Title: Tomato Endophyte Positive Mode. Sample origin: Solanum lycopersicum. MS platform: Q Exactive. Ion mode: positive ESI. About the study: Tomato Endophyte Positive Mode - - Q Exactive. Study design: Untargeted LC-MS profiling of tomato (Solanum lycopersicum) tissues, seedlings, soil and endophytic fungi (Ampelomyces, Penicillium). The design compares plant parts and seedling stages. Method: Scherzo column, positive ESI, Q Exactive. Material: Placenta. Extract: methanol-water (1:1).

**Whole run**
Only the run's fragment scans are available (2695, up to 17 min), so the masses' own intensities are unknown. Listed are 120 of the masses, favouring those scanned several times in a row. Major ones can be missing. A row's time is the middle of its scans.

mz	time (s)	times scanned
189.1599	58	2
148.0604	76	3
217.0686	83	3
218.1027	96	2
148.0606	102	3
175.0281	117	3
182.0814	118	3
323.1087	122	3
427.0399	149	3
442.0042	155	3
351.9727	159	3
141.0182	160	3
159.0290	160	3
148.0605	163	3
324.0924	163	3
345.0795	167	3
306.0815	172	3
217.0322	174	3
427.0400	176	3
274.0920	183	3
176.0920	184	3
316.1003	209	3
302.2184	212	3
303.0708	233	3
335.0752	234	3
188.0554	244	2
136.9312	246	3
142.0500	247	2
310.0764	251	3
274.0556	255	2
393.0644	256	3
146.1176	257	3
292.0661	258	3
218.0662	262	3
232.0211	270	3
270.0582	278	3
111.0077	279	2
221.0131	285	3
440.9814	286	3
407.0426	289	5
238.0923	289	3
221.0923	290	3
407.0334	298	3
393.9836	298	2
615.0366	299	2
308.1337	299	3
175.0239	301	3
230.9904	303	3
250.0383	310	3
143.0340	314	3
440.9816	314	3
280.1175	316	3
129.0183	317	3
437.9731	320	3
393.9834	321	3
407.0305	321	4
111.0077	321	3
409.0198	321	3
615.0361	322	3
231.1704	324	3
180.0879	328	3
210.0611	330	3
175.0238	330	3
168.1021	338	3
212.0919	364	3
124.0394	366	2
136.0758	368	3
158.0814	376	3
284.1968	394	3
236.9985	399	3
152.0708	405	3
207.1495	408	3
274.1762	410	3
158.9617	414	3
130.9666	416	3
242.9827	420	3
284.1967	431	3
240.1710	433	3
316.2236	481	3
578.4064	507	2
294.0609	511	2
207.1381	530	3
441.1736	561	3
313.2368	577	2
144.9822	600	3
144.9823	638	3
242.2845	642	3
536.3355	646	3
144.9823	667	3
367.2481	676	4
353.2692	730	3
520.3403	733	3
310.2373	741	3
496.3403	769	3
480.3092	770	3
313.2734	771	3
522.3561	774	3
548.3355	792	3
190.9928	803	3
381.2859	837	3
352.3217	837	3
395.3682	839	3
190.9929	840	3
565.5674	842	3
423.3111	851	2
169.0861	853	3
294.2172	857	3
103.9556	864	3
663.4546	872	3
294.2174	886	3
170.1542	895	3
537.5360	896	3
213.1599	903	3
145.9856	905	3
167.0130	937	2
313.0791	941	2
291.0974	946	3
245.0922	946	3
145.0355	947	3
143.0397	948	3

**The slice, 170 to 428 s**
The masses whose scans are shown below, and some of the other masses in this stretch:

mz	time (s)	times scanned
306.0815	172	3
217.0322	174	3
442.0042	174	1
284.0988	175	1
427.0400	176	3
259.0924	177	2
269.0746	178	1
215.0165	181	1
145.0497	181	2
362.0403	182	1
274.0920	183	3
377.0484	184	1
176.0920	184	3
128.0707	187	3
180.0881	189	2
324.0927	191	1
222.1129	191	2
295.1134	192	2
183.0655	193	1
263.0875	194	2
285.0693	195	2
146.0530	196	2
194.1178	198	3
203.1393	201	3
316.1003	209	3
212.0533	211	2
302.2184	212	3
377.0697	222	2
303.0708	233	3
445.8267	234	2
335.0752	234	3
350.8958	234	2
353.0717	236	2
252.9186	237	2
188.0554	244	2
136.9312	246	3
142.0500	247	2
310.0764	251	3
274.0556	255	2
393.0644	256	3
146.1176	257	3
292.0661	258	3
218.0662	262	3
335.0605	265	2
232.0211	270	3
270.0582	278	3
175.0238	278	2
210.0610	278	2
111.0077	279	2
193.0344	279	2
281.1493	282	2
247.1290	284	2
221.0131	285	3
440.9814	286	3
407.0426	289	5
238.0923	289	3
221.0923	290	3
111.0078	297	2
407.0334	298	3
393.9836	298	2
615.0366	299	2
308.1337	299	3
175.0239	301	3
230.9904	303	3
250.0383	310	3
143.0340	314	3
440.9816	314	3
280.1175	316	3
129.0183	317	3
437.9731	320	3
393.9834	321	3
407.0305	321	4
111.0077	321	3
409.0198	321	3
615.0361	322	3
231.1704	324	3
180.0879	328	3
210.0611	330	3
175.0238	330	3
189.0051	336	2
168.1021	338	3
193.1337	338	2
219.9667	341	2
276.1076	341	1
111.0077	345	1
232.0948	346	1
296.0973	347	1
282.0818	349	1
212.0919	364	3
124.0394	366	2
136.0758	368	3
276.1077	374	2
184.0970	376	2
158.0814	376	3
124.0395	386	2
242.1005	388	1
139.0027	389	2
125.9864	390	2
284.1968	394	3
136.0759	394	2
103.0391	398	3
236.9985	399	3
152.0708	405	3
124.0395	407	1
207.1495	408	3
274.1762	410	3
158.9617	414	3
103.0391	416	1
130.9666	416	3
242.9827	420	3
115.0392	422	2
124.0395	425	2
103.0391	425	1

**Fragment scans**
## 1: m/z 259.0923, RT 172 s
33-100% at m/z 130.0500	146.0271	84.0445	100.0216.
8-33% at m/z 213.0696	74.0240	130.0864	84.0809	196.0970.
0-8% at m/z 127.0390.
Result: Composition C10H15N2O6+; not identified further. A better scan would help confirm this. Estimated probability 0.98.
Fragment ions: 74.0240 C2H4NO2+ (loss of C8H11NO4) | 84.0445 C4H6NO+ (loss of C6H9NO5) | 84.0809 C5H10N+ (loss of C5H5NO6) | 127.0390 C6H7O3+ (loss of C4H8N2O3) | 130.0500 C5H8NO3+ (loss of C5H7NO3) | 130.0864 C6H12NO2+ (loss of C4H3NO4)

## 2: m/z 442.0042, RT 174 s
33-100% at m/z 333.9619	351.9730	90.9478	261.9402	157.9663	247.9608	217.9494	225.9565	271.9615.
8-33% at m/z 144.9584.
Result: Reads as inorganic or metal-containing ion. Estimated probability 0.80.

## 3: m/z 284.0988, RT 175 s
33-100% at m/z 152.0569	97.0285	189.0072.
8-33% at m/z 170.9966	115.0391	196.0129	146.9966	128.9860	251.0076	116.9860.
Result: Ion C10H14N5O5+, likely [M+H]+ of C10H13N5O5; structure open. Estimated probability 0.73.
Fragment ions: 97.0285 C5H5O2+ (loss of C5H9N5O3) | 115.0391 C5H7O3+ (loss of C5H7N5O2) | 152.0569 C5H6N5O+ (loss of C5H8O4)

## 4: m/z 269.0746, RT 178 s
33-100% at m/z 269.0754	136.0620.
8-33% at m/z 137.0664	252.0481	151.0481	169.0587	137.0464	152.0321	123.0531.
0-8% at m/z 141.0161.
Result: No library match. No formula scored well. Neutral losses: NH3 to 252.0481. Low-mass fragments fit 136.0620 C5H6N5+.

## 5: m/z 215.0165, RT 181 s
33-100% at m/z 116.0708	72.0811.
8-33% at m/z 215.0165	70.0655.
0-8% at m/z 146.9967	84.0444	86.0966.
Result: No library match. No formula scored well.

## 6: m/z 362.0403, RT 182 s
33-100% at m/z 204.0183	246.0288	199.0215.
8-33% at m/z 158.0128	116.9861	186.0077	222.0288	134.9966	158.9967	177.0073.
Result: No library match. No formula scored well. Neutral losses: C6H8O6 to 186.0077.

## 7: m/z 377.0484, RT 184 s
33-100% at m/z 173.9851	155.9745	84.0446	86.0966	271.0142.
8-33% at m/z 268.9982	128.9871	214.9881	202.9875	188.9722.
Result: Reads as iron adduct ion (FeC15H19N3O3S+). Estimated probability 0.79.

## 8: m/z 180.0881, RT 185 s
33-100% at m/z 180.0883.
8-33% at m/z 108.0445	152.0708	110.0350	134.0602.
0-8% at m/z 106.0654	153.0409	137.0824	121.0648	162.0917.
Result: Tentatively CN(C)c1nc2nc[nH]c2c(=O)[nH]1 or a related isomer (C7H9N5O, [M+H]+).

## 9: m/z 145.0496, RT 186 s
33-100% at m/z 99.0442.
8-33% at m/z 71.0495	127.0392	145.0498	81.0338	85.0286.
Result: Composition C6H9O4+; not identified further. Estimated probability 1.00.
Fragment ions: 71.0495 C4H7O+ (loss of C2H2O3) | 81.0338 C5H5O+ (loss of CH2O2 + H2O) | 85.0286 C4H5O2+ (loss of C2H4O2) | 99.0442 C5H7O2+ (loss of CH2O2) | 127.0392 C6H7O3+ (loss of H2O) | 145.0498 precursor

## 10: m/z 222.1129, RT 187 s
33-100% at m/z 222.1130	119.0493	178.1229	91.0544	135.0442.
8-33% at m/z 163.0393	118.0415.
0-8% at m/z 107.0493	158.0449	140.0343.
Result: Composition C12H16NO3+; not identified further. Estimated probability 1.00.
Fragment ions: 91.0544 C7H7+ (loss of C5H9NO3) | 107.0493 C7H7O+ (loss of C5H9NO2) | 118.0415 C8H6O+• | 119.0493 C8H7O+ (loss of C4H9NO2) | 135.0442 C8H7O2+ (loss of C4H9NO) | 140.0343 C6H6NO3+ (loss of C6H10) | 163.0393 C9H7O3+ (loss of C3H9N) | 178.1229 C11H16NO+ (loss of CO2) | 222.1130 precursor

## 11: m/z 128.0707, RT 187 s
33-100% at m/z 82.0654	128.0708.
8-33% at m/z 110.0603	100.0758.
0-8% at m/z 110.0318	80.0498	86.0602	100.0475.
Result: Composition C6H10NO2+; not identified further. Estimated probability 1.00.
Fragment ions: 80.0498 C5H6N+ (loss of CH4O2) | 82.0654 C5H8N+ (loss of CH2O2) | 100.0758 C5H10NO+ (loss of CO) | 110.0603 C6H8NO+ (loss of H2O) | 128.0708 precursor

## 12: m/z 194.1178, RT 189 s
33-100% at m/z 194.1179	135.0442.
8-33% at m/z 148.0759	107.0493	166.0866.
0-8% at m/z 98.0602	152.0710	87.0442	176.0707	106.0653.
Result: Composition C11H16NO2+; not identified further. Estimated probability 1.00.
Fragment ions: 87.0442 C4H7O2+ (loss of C7H9N) | 98.0602 C5H8NO+ (loss of C6H8O) | 106.0653 C7H8N+ (loss of C4H8O2) | 107.0493 C7H7O+ (loss of C4H9NO) | 135.0442 C8H7O2+ (loss of C3H9N) | 148.0759 C9H10NO+ (loss of C2H6O) | 152.0710 C8H10NO2+ (loss of C3H6) | 166.0866 C9H12NO2+ (loss of C2H4) | 194.1179 precursor
Possible structures (probability): isoproterenol, CC(C)NCC(O)c1ccc(O)c(O)c1 as [M+H-H2O]+, p=0.14 | 2-phenyl-2-(propan-2-ylamino)acetic acid, CC(C)NC(C(=O)O)c1ccccc1 as [M+H]+, p=0.06 | (4-carboxyphenyl)methyl-trimethylazanium, C[N+](C)(C)Cc1ccc(C(=O)O)cc1 as [M]+, p=0.05 | 2-phenyl-2-(propylamino)acetic acid, CCCNC(C(=O)O)c1ccccc1 as [M+H]+, p=0.04 | something else, p=0.71

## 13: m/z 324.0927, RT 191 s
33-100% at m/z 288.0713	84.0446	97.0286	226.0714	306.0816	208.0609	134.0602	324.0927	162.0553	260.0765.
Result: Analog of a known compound (O=CC(NC(CCC(=O)O)C(=O)O)C(O)C(O)C(O)CO); mass difference +13.9793, +O -H2. Formula C11H17NO10, [M+H]+. The link is tentative.
Fragment ions: 84.0446 C4H6NO+ | 97.0286 C5H5O2+ | 208.0609 C10H10NO4+ | 226.0714 C10H12NO5+ | 260.0765 C10H14NO7+ (loss of CH2O2 + H2O) | 288.0713 C11H14NO8+ (loss of 2 H2O) | 306.0816 C11H16NO9+ (loss of H2O) | 324.0927 precursor

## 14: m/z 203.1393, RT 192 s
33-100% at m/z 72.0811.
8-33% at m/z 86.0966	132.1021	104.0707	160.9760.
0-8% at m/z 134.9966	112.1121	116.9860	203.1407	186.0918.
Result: Ion C9H19N2O3+, likely [M+H]+ of C9H18N2O3; structure open. Estimated probability 0.97. Class: Carboxylic acids and derivatives.
Fragment ions: 72.0811 C4H10N+ (loss of C5H9NO3) | 86.0966 C5H12N+ (loss of C4H7NO3) | 104.0707 C4H10NO2+ (loss of C5H9NO) | 112.1121 C7H14N+ (loss of C2H5NO3) | 132.1021 C6H14NO2+ (loss of C3H5NO) | 203.1407 precursor

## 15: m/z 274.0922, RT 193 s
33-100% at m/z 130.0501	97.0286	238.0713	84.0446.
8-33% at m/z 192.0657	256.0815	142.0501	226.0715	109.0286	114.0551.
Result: Composition C11H16NO7+; not identified further. Estimated probability 0.99. Class: Carboxylic acids and derivatives.
Fragment ions: 84.0446 C4H6NO+ (loss of C7H10O6) | 97.0286 C5H5O2+ (loss of C6H11NO5) | 109.0286 C6H5O2+ (loss of C5H11NO5) | 114.0551 C5H8NO2+ (loss of C6H8O5) | 130.0501 C5H8NO3+ (loss of C6H8O4) | 142.0501 C6H8NO3+ (loss of C5H8O4) | 192.0657 C10H10NO3+ | 226.0715 C10H12NO5+ (loss of CH4O2) | 238.0713 C11H12NO5+ (loss of 2 H2O) | 256.0815 C11H14NO6+ (loss of H2O)
Possible structures for C11H17NO8 [M+H-H2O]+ (probability): N-Fructosyl pyroglutamate, O=C(O)C1CCC(=O)N1CC1(O)OC(CO)C(O)C1O, p=0.12 | O=C(O)C1CCC(=O)N1CC1(O)OCC(O)C(O)C1O, p=0.07 | O=C(CN1C(=O)CCC1C(=O)O)C(O)C(O)C(O)CO, p=0.04 | something else, p=0.77

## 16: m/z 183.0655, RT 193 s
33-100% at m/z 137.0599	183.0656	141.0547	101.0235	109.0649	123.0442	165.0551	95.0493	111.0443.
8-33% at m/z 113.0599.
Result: Composition C9H11O4+; not identified further. Estimated probability 1.00.
Fragment ions: 95.0493 C6H7O+ (loss of C3H4O3) | 101.0235 C4H5O3+ (loss of C5H6O) | 109.0649 C7H9O+ (loss of C2H2O3) | 111.0443 C6H7O2+ (loss of C3H4O2) | 113.0599 C6H9O2+ (loss of C3H2O2) | 123.0442 C7H7O2+ (loss of C2H4O2) | 137.0599 C8H9O2+ (loss of CH2O2) | 141.0547 C7H9O3+ (loss of C2H2O) | 165.0551 C9H9O3+ (loss of H2O) | 183.0656 precursor

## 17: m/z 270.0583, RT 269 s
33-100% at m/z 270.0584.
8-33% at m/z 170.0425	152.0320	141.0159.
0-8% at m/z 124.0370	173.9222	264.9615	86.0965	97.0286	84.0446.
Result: [M+Na]+ of C9H13NO7; best candidate, uncertain: N(2)-Succinylglutamate, O=C(O)CCC(=O)NC(CCC(=O)O)C(=O)O. Estimated probability 0.65. Class: Carboxylic acids and derivatives.
Fragment ions: 84.0446 C4H6NO+ (loss of C5H7NaO6) | 86.0965 C5H12N+ (loss of C4HNaO7) | 97.0286 C5H5O2+ (loss of C4H8NNaO5) | 124.0370 C4H7NNaO2+ (loss of C5H6O5) | 141.0159 C4H6NaO4+ (loss of C5H7NO3) | 152.0320 C5H7NNaO3+ (loss of C4H6O4) | 170.0425 C5H9NNaO4+ (loss of C4H4O3) | 270.0584 precursor
Possible structures for C9H13NO7 [M+Na]+ (probability): N(2)-Succinylglutamate, O=C(O)CCC(=O)NC(CCC(=O)O)C(=O)O, p=0.65 | something else, p=0.35

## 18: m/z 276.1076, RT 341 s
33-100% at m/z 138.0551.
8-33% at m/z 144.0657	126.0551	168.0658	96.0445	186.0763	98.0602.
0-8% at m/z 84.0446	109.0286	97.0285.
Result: [M+H-H2O]+ of C11H19NO8; probably N-Acetylmuramic Acid, CC(=O)NC1C(O)OC(CO)C(O)C1OC(C)C(=O)O or a near isomer. Estimated probability 0.82. Class: Organooxygen compounds.
Fragment ions: 84.0446 C4H6NO+ (loss of C7H12O6) | 96.0445 C5H6NO+ (loss of C6H12O6) | 98.0602 C5H8NO+ (loss of C6H10O6) | 126.0551 C6H8NO2+ (loss of C5H10O5) | 138.0551 C7H8NO2+ (loss of C4H10O5) | 144.0657 C6H10NO3+ (loss of C5H8O4) | 168.0658 C8H10NO3+ (loss of C3H8O4) | 186.0763 C8H12NO4+ (loss of C3H6O3)
Possible structures (probability): N-Acetylmuramic Acid, CC(=O)NC1C(O)OC(CO)C(O)C1OC(C)C(=O)O as [M+H-H2O]+, p=0.39 | CC(O)=NC1C2OCC(O2)C(O)C1OC(C)C(=O)O as [M+H]+, p=0.13 | something else, p=0.48

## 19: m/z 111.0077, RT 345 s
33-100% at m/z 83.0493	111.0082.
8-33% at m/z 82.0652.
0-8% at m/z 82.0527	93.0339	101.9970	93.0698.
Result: Composition C5H3O3+; not identified further. Possibly formed in the source.

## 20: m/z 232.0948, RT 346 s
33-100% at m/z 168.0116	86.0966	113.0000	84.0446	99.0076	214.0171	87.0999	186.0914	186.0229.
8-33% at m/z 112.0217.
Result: Ion formula probably C13H14NO3+. Some main peaks are unassigned, so the spectrum may be mixed.

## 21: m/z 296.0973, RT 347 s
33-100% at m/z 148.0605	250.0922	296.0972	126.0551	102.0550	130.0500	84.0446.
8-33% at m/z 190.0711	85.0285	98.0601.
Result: Ion C10H18NO9+, likely [M+H]+ of C10H17NO9; structure open. Estimated probability 0.74. Class: Carboxylic acids and derivatives.
Fragment ions: 84.0446 C4H6NO+ | 85.0285 C4H5O2+ | 98.0601 C5H8NO+ (loss of C5H10O8) | 102.0550 C4H8NO2+ (loss of C6H10O7) | 126.0551 C6H8NO2+ (loss of C4H10O7) | 130.0500 C5H8NO3+ (loss of C5H10O6) | 148.0605 C5H10NO4+ (loss of C5H8O5) | 190.0711 C7H12NO5+ (loss of C3H6O4) | 250.0922 C9H16NO7+ (loss of CH2O2) | 296.0972 precursor
Possible structures for C10H17NO9 [M+H]+ (probability): O=C(O)CCC(NCC(O)C(O)C(O)C(=O)O)C(=O)O (in silico), p=0.17 | something else, p=0.83

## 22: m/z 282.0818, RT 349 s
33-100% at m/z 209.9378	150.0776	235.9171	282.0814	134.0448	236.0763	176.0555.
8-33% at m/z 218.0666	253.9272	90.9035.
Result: Composition C9H16NO9+; not identified further. A better scan would help confirm this. Some main peaks are unassigned, so the spectrum may be mixed.

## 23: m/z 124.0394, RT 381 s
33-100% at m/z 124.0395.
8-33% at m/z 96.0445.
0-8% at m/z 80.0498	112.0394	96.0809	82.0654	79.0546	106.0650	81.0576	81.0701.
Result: Ion C6H6NO2+, likely [M+H]+ of C6H5NO2; structure open. Estimated probability 0.77.
Fragment ions: 80.0498 C5H6N+ (loss of CO2) | 96.0445 C5H6NO+ (loss of CO) | 124.0395 precursor

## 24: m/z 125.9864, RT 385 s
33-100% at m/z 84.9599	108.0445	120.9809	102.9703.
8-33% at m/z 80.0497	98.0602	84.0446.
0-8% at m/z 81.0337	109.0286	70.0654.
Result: Reads as calcium adduct ion (CaC3H4NO2+). Estimated probability 0.65.

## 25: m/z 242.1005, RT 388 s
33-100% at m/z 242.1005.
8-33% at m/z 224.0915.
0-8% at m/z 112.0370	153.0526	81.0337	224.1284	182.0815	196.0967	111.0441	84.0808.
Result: Composition C9H17NNaO5+; not identified further. Estimated probability 0.96.
Fragment ions: 81.0337 C5H5O+ | 84.0808 C5H10N+ (loss of C4H7NaO5) | 111.0441 C6H7O2+ | 112.0370 C3H7NNaO2+ (loss of C6H10O3) | 153.0526 C6H10NaO3+ (loss of C3H7NO2) | 182.0815 C9H12NO3+ | 242.1005 precursor

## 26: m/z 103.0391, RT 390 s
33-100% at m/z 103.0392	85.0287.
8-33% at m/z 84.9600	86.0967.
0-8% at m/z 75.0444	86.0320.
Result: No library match. No formula scored well. Neutral losses: H2O to 85.0287, CO to 75.0444. Low-mass fragments fit 85.0287 C4H5O2+, 75.0444 C3H7O2+.

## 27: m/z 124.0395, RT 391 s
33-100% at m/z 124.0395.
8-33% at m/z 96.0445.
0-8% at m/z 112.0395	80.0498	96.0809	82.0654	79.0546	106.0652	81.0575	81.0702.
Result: Ion C6H6NO2+, likely [M+H]+ of C6H5NO2; structure open. Estimated probability 0.77.
Fragment ions: 80.0498 C5H6N+ (loss of CO2) | 96.0445 C5H6NO+ (loss of CO) | 124.0395 precursor

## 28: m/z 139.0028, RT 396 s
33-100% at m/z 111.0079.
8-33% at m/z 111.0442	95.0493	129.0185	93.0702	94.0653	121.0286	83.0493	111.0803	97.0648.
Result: Composition C6H3O4+; not identified further. Some main peaks are unassigned, so the spectrum may be mixed.

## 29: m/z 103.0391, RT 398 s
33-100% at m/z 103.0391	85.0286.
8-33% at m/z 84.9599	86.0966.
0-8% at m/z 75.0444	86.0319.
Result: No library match. No formula scored well. Neutral losses: H2O to 85.0286, CO to 75.0444. Low-mass fragments fit 85.0286 C4H5O2+, 75.0444 C3H7O2+.

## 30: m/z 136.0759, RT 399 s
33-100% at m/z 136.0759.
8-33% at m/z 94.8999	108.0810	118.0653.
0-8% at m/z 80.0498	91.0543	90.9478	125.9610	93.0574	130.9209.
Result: Composition C8H10NO+; not identified further. A better scan would help confirm this. Estimated probability 0.98.
Fragment ions: 80.0498 C5H6N+ (loss of C3H4O) | 91.0543 C7H7+ (loss of CH3NO) | 93.0574 C6H7N+• | 108.0810 C7H10N+ (loss of CO) | 118.0653 C8H8N+ (loss of H2O) | 136.0759 precursor

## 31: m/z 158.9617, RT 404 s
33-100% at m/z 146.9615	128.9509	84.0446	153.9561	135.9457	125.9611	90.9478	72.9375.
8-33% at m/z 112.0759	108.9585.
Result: Reads as salt cluster ion. Estimated probability 0.80.

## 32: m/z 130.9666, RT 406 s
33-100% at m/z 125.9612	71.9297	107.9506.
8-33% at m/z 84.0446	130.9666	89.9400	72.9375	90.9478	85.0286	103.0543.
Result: Reads as inorganic or metal-containing ion. Estimated probability 0.80.

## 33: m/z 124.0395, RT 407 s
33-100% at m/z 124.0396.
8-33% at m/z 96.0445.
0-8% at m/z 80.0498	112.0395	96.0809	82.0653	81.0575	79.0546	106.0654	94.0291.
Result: Ion C6H6NO2+, likely [M+H]+ of C6H5NO2; structure open. Estimated probability 0.78.
Fragment ions: 80.0498 C5H6N+ (loss of CO2) | 94.0291 C5H4NO+ (loss of CH2O) | 96.0445 C5H6NO+ (loss of CO) | 124.0396 precursor

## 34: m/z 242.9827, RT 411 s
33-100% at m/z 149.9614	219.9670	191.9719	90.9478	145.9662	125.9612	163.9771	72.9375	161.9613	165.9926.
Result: Reads as inorganic or metal-containing ion. Estimated probability 0.80.

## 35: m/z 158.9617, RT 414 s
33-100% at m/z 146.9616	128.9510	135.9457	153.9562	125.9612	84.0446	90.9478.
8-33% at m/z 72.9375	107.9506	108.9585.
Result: Reads as salt cluster ion. Estimated probability 0.80.

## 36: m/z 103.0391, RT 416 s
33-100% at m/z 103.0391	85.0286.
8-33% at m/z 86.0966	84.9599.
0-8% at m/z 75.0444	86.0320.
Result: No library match. No formula scored well. Neutral losses: H2O to 85.0286, CO to 75.0444. Low-mass fragments fit 85.0286 C4H5O2+, 75.0444 C3H7O2+.

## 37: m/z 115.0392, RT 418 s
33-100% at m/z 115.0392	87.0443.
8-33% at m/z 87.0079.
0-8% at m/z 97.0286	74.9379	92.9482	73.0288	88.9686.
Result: Ion C5H7O3+, likely [M+H]+ of C5H6O3; structure open. Estimated probability 0.89.
Fragment ions: 87.0079 C3H3O3+ (loss of C2H4) | 87.0443 C4H7O2+ (loss of CO) | 97.0286 C5H5O2+ (loss of H2O) | 115.0392 precursor
Possible structures for C5H6O3 [M+H]+ (probability): 2,3-dihydro-1,4-dioxepin-5-one, O=C1C=COCCO1, p=0.10 | 2H-pyran-4,5-diol, OC1=CCOC=C1O, p=0.03 | something else, p=0.87

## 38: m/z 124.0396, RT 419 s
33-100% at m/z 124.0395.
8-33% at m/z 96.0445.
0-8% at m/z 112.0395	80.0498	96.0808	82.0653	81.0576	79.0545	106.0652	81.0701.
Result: Ion C6H6NO2+, likely [M+H]+ of C6H5NO2; structure open. Estimated probability 0.77.
Fragment ions: 80.0498 C5H6N+ (loss of CO2) | 96.0445 C5H6NO+ (loss of CO) | 124.0395 precursor

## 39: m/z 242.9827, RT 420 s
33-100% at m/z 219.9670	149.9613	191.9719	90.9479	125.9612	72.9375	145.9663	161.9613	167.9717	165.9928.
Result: Reads as inorganic or metal-containing ion. Estimated probability 0.80.

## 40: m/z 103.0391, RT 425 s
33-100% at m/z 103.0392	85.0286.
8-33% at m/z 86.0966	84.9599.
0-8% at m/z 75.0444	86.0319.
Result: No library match. No formula scored well. Neutral losses: H2O to 85.0286, CO to 75.0444. Low-mass fragments fit 85.0286 C4H5O2+, 75.0444 C3H7O2+.

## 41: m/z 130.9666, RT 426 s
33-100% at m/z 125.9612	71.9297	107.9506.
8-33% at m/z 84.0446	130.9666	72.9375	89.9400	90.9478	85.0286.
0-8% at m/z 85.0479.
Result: Reads as inorganic or metal-containing ion. Estimated probability 0.80.

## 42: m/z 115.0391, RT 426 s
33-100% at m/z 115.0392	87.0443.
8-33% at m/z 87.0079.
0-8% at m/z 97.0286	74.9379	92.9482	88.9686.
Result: Ion C5H7O3+, likely [M+H]+ of C5H6O3; structure open. Estimated probability 0.89.
Fragment ions: 87.0079 C3H3O3+ (loss of C2H4) | 87.0443 C4H7O2+ (loss of CO) | 97.0286 C5H5O2+ (loss of H2O) | 115.0392 precursor
Possible structures for C5H6O3 [M+H]+ (probability): 2,3-dihydro-1,4-dioxepin-5-one, O=C1C=COCCO1, p=0.10 | 2H-pyran-4,5-diol, OC1=CCOC=C1O, p=0.03 | something else, p=0.87

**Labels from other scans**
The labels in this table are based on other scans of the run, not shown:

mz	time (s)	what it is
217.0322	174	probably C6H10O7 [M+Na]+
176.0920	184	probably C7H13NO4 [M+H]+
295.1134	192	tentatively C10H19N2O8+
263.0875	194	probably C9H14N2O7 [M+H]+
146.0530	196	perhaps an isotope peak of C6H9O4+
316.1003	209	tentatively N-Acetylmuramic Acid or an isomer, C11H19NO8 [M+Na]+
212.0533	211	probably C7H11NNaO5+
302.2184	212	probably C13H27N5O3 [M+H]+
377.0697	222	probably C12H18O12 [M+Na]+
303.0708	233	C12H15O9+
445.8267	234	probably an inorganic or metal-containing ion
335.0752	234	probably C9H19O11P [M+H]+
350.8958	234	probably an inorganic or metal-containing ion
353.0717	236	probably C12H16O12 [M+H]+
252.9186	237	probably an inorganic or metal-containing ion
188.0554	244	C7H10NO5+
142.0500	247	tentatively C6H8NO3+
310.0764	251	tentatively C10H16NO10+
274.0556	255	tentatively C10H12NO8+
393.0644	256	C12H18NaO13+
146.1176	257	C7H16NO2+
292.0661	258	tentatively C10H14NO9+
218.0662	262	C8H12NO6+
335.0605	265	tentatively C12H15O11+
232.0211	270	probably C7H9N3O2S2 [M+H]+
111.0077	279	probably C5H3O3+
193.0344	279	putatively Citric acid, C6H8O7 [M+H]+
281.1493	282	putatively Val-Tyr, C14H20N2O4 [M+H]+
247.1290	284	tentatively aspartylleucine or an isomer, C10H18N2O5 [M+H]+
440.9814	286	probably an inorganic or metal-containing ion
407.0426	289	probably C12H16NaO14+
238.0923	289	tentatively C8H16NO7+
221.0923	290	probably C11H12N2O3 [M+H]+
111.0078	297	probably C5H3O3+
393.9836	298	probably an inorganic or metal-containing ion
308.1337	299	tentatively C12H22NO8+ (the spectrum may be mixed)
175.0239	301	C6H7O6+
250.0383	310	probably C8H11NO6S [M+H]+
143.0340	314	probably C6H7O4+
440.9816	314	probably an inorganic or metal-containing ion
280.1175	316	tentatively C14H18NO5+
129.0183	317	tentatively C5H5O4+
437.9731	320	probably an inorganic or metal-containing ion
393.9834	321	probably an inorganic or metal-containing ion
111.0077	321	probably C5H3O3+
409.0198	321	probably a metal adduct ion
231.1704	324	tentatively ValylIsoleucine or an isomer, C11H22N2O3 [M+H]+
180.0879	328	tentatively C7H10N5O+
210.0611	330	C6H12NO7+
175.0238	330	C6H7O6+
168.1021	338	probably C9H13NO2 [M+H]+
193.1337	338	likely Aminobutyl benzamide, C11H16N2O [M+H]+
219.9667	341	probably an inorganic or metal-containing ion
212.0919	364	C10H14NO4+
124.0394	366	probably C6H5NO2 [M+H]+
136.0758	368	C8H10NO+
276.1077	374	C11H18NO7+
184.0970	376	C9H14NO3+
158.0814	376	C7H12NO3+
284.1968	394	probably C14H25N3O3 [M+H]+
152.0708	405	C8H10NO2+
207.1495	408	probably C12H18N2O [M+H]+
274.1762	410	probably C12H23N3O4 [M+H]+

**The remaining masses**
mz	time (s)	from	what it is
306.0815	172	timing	probably [M+Na]+ of the molecule that gives 284.0988 (C10H13N5O5)
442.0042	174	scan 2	probably an inorganic or metal-containing ion
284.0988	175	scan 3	probably C10H13N5O5 [M+H]+
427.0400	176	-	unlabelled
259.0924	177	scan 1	probably C10H15N2O6+
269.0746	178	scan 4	unlabelled
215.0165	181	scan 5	unlabelled
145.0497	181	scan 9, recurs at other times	C6H9O4+ (perhaps background, or a peak's tail)
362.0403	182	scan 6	unlabelled
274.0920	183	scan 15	C11H16NO7+
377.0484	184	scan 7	probably an iron adduct ion
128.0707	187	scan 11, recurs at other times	C6H10NO2+ (perhaps background, or a peak's tail)
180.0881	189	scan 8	tentatively CN(C)c1nc2nc[nH]c2c(=O)[nH]1 or an isomer, C7H9N5O [M+H]+
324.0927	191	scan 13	probably C11H17NO10 [M+H]+
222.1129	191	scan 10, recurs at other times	C12H16NO3+ (perhaps background, or a peak's tail)
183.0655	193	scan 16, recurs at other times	C9H11O4+ (perhaps background, or a peak's tail)
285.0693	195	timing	probably [M+Na]+ of the molecule that gives 263.0875 (C9H14N2O7)
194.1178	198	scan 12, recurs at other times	C11H16NO2+ (perhaps background, or a peak's tail)
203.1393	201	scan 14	probably C9H18N2O3 [M+H]+
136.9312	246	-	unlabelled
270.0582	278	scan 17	tentatively N(2)-Succinylglutamate, C9H13NO7 [M+Na]+
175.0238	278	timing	probably [M+H-H2O]+ of the molecule that gives 193.0344 (putatively Citric acid)
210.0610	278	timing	probably [M+NH4]+ of the molecule that gives 193.0344 (putatively Citric acid)
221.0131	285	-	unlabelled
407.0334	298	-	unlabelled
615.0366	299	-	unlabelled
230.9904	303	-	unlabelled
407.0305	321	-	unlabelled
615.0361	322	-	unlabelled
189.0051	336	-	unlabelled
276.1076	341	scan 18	likely N-Acetylmuramic Acid or an isomer, C11H19NO8 [M+H-H2O]+
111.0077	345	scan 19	probably C5H3O3+
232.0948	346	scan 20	tentatively C13H14NO3+ (the spectrum may be mixed)
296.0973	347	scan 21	probably C10H17NO9 [M+H]+
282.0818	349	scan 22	probably C9H16NO9+ (the spectrum may be mixed)
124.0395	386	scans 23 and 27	probably C6H5NO2 [M+H]+
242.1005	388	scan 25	C9H17NNaO5+
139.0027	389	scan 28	probably C6H3O4+ (the spectrum may be mixed)
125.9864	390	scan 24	probably a calcium adduct ion
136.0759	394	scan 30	probably C8H10NO+
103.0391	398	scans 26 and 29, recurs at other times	unlabelled (perhaps background, or a peak's tail)
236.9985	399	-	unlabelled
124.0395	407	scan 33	probably C6H5NO2 [M+H]+
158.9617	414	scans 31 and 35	probably a salt cluster ion
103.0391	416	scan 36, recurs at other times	unlabelled (perhaps background, or a peak's tail)
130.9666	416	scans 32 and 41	probably an inorganic or metal-containing ion
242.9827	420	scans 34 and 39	probably an inorganic or metal-containing ion
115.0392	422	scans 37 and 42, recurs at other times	probably C5H6O3 [M+H]+ (perhaps background, or a peak's tail)
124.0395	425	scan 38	probably C6H5NO2 [M+H]+
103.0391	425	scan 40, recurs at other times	unlabelled (perhaps background, or a peak's tail)

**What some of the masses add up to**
- At 175 s, 2 masses probably come from one molecule, C10H13N5O5: 284.0988 [M+H]+ and 306.0815 [M+Na]+.
- At 194 s, 2 masses probably come from one molecule, C9H14N2O7: 263.0875 [M+H]+ and 285.0693 [M+Na]+.
- At 279 s, 3 masses probably come from one molecule, putatively Citric acid (C6H8O7): 193.0344 [M+H]+, 210.0610 [M+NH4]+ and 175.0238 [M+H-H2O]+.